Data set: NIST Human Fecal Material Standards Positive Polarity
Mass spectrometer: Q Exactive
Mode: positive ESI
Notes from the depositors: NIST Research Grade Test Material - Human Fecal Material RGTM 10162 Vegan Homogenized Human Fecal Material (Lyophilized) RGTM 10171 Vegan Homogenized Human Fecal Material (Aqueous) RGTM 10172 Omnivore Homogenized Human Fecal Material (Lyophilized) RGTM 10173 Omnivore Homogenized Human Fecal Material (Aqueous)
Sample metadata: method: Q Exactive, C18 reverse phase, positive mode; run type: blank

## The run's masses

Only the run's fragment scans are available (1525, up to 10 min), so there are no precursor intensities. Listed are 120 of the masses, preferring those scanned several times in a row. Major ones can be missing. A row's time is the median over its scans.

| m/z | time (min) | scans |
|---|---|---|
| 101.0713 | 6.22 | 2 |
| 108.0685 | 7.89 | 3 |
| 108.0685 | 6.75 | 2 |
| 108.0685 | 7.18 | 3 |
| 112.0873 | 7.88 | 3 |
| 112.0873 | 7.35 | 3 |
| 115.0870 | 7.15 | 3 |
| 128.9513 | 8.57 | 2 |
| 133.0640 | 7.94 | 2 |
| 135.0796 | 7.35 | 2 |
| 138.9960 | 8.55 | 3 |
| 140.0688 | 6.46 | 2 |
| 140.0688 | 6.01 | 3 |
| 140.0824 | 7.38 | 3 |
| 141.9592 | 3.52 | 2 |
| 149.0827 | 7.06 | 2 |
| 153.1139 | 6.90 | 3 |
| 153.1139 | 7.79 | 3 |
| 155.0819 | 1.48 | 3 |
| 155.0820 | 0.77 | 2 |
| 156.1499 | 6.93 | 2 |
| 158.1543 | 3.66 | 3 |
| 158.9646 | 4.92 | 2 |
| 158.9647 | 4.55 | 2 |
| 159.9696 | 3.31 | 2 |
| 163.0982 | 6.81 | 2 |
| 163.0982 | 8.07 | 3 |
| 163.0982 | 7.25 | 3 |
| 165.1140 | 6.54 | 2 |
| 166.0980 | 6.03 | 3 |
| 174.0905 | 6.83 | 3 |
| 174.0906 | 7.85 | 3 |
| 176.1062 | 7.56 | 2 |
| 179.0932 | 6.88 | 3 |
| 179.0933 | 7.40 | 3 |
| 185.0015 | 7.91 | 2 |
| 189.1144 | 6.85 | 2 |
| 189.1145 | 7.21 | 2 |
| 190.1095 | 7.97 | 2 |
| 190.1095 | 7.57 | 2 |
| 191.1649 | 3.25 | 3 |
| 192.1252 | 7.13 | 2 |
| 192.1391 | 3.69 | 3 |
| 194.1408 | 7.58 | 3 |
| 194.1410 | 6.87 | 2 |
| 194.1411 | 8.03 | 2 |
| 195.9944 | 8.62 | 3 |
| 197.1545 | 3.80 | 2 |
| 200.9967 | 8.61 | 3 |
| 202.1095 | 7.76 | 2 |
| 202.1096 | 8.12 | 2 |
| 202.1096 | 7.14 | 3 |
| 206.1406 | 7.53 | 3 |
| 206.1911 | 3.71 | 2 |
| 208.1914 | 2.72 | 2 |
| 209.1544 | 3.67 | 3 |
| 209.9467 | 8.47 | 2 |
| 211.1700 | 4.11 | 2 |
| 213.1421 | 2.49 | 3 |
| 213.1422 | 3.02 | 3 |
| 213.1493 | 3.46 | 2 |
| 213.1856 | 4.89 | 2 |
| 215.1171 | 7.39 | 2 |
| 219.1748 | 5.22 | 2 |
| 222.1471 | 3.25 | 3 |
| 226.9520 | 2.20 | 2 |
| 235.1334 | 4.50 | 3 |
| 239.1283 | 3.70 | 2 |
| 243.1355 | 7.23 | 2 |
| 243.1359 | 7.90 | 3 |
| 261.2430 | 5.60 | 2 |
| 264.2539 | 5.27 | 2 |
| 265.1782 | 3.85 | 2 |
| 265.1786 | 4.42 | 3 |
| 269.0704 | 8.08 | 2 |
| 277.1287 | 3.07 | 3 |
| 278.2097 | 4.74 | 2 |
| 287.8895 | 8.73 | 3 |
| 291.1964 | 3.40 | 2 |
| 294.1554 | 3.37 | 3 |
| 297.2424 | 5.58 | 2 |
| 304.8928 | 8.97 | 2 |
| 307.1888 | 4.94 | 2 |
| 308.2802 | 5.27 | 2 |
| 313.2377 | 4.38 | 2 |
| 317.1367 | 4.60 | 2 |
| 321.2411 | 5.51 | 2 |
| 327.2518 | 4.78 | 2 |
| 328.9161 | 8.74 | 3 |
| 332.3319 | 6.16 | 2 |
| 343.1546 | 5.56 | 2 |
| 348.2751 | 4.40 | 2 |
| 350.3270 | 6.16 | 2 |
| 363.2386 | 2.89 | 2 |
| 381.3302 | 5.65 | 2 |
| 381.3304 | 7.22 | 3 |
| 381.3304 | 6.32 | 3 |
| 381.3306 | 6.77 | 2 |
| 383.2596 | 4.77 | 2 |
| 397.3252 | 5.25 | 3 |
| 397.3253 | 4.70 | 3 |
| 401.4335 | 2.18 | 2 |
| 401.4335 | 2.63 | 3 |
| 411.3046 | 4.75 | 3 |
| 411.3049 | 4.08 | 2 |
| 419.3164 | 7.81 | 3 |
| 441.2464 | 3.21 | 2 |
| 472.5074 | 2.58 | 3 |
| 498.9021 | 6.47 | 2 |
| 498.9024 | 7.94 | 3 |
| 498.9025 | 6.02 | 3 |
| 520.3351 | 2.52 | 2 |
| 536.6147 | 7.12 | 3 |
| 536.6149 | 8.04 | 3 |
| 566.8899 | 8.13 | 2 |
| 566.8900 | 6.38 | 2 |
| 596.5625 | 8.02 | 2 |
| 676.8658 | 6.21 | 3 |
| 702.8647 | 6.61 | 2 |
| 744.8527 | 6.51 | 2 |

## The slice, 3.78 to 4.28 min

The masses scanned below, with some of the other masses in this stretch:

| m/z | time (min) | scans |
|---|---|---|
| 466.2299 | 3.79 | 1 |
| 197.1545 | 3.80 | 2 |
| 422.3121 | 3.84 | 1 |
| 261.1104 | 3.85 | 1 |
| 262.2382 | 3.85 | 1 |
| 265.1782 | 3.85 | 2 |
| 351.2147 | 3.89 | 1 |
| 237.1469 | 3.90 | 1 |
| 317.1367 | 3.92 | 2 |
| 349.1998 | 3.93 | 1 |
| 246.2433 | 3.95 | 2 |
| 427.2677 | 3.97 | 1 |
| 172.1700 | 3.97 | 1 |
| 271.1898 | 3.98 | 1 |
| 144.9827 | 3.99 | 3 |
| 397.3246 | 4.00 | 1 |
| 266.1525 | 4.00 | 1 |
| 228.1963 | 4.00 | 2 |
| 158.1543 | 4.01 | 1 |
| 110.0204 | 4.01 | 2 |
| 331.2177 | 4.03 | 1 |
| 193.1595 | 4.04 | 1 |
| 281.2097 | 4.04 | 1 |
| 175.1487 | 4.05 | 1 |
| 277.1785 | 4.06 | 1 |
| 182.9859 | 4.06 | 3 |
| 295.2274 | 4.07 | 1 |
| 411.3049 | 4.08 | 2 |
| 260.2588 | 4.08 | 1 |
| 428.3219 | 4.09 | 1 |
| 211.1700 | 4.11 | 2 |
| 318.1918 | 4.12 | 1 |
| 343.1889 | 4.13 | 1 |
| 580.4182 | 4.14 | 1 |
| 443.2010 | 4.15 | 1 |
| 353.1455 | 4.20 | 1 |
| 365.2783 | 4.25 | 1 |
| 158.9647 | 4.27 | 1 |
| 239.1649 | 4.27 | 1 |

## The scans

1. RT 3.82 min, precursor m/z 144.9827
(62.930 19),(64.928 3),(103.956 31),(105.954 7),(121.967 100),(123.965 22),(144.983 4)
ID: Reads as inorganic or metal-containing ion.

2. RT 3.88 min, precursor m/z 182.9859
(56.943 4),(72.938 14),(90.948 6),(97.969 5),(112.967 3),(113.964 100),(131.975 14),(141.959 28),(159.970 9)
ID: Reads as inorganic or metal-containing ion.

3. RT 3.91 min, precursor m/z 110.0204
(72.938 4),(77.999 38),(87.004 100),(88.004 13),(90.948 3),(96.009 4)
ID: Reads as inorganic or metal-containing ion. A better scan would help confirm this.

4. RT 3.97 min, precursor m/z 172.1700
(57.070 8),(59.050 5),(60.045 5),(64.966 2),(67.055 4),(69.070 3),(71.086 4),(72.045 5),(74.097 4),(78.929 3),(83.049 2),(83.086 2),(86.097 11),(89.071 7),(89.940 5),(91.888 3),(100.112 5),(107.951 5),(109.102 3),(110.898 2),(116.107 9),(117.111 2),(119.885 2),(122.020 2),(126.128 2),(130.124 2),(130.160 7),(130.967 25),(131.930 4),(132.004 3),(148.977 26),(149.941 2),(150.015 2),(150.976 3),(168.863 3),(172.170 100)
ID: The ion is C10H22NO+. A better scan would help confirm this.

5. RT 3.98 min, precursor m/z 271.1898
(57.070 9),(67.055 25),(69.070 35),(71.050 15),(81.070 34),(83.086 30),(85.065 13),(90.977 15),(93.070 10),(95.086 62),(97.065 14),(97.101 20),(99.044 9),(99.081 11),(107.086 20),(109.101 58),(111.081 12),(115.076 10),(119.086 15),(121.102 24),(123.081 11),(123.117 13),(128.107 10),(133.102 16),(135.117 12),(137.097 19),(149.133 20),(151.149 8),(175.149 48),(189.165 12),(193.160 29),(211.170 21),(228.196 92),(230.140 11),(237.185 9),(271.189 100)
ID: Small ions: 151.149 C11H19+, 149.133 C11H17+, 137.097 C9H13O+, 135.117 C10H15+, 123.117 C9H15+, 123.081 C8H11O+, 121.102 C9H13+, 115.076 C6H11O2+, 111.081 C7H11O+, 109.101 C8H13+, 107.086 C8H11+, 99.081 C6H11O+, 97.101 C7H13+, 97.065 C6H9O+, 95.086 C7H11+, 93.070 C7H9+, 85.065 C5H9O+, 83.086 C6H11+, 81.070 C6H9+, 71.050 C4H7O+, 69.070 C5H9+, 67.055 C5H7+, 57.070 C4H9+.

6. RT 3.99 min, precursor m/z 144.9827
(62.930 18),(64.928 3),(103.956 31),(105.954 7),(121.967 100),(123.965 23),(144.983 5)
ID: Reads as inorganic or metal-containing ion.

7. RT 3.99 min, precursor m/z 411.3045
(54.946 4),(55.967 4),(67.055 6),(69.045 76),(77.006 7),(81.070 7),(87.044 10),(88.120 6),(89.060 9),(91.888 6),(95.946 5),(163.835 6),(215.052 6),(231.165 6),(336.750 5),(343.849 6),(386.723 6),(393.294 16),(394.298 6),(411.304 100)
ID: Precursor loses H2O to 393.294. Small ions: 89.060 C4H9O2+, 87.044 C4H7O2+, 81.070 C6H9+, 69.045 C3H5N2+, 67.055 C5H7+. Candidate ion formulas, none certain: C23H43N2O2S+, score 0.29.

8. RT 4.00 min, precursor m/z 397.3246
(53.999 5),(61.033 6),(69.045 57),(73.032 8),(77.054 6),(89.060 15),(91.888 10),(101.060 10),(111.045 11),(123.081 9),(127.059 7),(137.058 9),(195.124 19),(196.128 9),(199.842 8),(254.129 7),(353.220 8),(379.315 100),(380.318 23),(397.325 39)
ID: Precursor loses H2O to 379.315. Small ions: 123.081 C8H11O+, 111.045 C6H7O2+, 101.060 C5H9O2+, 89.060 C4H9O2+, 69.045 C3H5N2+.

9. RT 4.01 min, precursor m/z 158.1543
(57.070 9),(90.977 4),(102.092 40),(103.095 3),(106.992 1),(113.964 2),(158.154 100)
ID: The ion is C9H20NO+. A better scan would help confirm this.
Peak assignments: 57.070 C4H9+ loss of C5H11NO; 102.092 C5H12NO+ loss of C4H8; 158.154 C9H20NO+ (precursor)

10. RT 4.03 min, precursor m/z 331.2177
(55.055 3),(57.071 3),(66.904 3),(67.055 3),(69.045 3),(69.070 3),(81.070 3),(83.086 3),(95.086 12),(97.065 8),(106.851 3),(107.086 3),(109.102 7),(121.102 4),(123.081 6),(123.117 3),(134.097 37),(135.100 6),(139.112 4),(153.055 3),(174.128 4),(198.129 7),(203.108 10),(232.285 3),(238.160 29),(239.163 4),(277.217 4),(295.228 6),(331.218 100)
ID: Small ions: 174.128 C12H16N+, 134.097 C9H12N+, 123.117 C9H15+, 123.081 C8H11O+, 121.102 C9H13+, 109.102 C8H13+, 107.086 C8H11+, 97.065 C6H9O+, 95.086 C7H11+, 83.086 C6H11+, 81.070 C6H9+, 69.070 C5H9+, 69.045 C3H5N2+, 67.055 C5H7+, 57.071 C4H9+, 55.055 C4H7+. Candidate ion formulas, none certain: C23H27N2+, score 0.23.

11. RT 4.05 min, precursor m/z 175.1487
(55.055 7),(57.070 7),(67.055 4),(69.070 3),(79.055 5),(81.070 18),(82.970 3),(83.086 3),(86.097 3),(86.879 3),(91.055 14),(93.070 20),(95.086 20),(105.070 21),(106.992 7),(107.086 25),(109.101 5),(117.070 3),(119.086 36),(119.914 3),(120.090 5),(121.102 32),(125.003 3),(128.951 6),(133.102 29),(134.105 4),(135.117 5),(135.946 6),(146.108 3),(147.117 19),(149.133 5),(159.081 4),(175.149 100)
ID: The ion is C13H19+.
Peak assignments: 55.055 C4H7+ loss of C9H12; 57.070 C4H9+ loss of C9H10; 67.055 C5H7+ loss of C8H12; 69.070 C5H9+ loss of C8H10; 79.055 C6H7+ loss of C7H12; 81.070 C6H9+ loss of C7H10; 83.086 C6H11+ loss of C7H8; 91.055 C7H7+ loss of C6H12; 93.070 C7H9+ loss of C6H10; 95.086 C7H11+ loss of C6H8; 105.070 C8H9+ loss of C5H10; 107.086 C8H11+ loss of C5H8; 109.101 C8H13+ loss of C5H6; 117.070 C9H9+ loss of C4H10; 119.086 C9H11+ loss of C4H8; 121.102 C9H13+ loss of C4H6; 133.102 C10H13+ loss of C3H6; 135.117 C10H15+ loss of C3H4; 147.117 C11H15+ loss of C2H4; 149.133 C11H17+ loss of C2H2; 175.149 C13H19+ (precursor)
Chance of each structure for C13H20O [M+H-H2O]+: Ionone, CC(=O)C=CC1C(C)=CCCC1(C)C 0.17; something else 0.83

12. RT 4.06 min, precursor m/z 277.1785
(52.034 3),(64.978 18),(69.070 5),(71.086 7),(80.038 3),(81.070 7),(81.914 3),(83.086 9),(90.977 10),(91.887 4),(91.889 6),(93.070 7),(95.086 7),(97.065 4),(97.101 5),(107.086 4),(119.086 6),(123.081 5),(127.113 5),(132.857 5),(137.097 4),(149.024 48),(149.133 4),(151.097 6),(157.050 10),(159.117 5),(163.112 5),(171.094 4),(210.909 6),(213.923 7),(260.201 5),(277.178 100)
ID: Small ions: 159.117 C12H15+, 149.133 C11H17+, 137.097 C9H13O+, 127.113 C8H15O+, 123.081 C8H11O+, 119.086 C9H11+, 107.086 C8H11+, 97.101 C7H13+, 97.065 C6H9O+, 95.086 C7H11+, 93.070 C7H9+, 83.086 C6H11+, 81.070 C6H9+, 71.086 C5H11+, 69.070 C5H9+.

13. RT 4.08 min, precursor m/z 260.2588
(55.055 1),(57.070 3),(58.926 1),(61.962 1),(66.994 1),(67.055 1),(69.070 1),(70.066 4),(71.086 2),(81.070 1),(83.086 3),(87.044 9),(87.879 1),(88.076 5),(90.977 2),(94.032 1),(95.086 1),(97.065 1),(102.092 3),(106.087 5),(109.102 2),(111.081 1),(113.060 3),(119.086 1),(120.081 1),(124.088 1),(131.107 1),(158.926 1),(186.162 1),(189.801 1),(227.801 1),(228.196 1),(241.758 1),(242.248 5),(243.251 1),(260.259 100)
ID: The ion is C15H34NO2+.
Peak assignments: 55.055 C4H7+; 57.070 C4H9+; 67.055 C5H7+; 69.070 C5H9+; 71.086 C5H11+ loss of C10H23NO2; 81.070 C6H9+; 83.086 C6H11+; 87.044 C4H7O2+; 95.086 C7H11+; 97.065 C6H9O+; 109.102 C8H13+; 111.081 C7H11O+; 131.107 C7H15O2+ loss of C8H19N; 242.248 C15H32NO+ loss of H2O; 260.259 C15H34NO2+ (precursor)

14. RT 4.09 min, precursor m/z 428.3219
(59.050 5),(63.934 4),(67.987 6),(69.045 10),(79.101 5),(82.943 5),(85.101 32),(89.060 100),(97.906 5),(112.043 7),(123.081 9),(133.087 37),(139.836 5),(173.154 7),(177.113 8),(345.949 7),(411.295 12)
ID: Likely formula C20H42O8 ([M+NH4]+, ion C20H46NO8+). Likely class: Organooxygen compounds.
Peak assignments: 59.050 C3H7O+; 85.101 C6H13+; 89.060 C4H9O2+; 123.081 C8H11O+; 133.087 C6H13O3+; 173.154 C10H21O2+; 177.113 C8H17O4+; 411.295 C20H43O8+ loss of NH3
Chance of each structure for C20H42O8 [M+NH4]+: CCCCCCOCCOCCOCCOCCOCCOCCOCCO 0.47; CCC(C)CCOCCOCCOCCOCCOCCOCCOCCO 0.12; something else 0.41

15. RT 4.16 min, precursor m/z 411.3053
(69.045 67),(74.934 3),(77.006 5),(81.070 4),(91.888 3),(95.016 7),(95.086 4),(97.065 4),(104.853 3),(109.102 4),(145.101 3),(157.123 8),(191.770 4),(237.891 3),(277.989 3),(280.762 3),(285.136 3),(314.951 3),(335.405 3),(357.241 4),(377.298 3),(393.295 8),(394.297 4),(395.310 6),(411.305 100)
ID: Precursor loses H2O to 393.295. Small ions: 109.102 C8H13+, 95.086 C7H11+, 81.070 C6H9+, 69.045 C3H5N2+. Candidate ion formulas, none certain: C23H43N2O2S+, score 0.28.

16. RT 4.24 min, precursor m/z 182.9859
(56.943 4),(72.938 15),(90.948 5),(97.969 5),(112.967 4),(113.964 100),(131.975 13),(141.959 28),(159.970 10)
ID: Reads as inorganic or metal-containing ion.

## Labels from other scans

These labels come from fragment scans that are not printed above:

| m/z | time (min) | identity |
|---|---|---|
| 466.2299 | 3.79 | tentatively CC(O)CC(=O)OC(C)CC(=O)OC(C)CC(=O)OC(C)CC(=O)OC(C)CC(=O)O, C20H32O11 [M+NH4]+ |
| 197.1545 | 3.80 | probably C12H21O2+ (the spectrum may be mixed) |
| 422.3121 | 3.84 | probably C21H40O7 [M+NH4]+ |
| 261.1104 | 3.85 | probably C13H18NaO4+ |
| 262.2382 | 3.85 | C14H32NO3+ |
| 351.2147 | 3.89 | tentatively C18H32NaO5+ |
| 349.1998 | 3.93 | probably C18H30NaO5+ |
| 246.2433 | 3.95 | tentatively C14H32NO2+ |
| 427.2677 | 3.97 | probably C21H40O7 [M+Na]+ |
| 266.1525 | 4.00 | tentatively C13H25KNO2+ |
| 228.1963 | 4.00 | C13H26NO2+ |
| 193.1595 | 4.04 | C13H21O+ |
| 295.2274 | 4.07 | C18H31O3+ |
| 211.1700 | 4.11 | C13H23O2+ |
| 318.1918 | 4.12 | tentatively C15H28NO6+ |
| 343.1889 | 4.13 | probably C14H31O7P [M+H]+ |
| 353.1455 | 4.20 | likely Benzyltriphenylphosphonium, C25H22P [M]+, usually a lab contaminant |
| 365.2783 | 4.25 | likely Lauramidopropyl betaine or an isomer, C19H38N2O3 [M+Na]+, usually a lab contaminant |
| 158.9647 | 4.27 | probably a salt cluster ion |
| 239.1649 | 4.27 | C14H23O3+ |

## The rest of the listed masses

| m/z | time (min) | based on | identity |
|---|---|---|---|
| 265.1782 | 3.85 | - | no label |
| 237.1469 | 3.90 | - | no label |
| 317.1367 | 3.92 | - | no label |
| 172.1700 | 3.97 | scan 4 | probably C10H22NO+ |
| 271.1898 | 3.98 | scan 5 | no label |
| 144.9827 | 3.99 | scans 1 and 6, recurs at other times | probably an inorganic or metal-containing ion (perhaps background, or a peak's tail) |
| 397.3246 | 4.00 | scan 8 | no label |
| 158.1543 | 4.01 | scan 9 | probably C9H20NO+ |
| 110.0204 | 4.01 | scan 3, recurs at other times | probably an inorganic or metal-containing ion (perhaps background, or a peak's tail) |
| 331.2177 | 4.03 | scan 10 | no label |
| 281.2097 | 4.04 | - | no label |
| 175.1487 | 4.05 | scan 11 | C13H19+ |
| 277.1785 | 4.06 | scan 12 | no label |
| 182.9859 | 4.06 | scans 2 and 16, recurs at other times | probably an inorganic or metal-containing ion (perhaps background, or a peak's tail) |
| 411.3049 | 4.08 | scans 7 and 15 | no label |
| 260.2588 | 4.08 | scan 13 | C15H34NO2+ |
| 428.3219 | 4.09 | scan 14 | probably C20H42O8 [M+NH4]+ |
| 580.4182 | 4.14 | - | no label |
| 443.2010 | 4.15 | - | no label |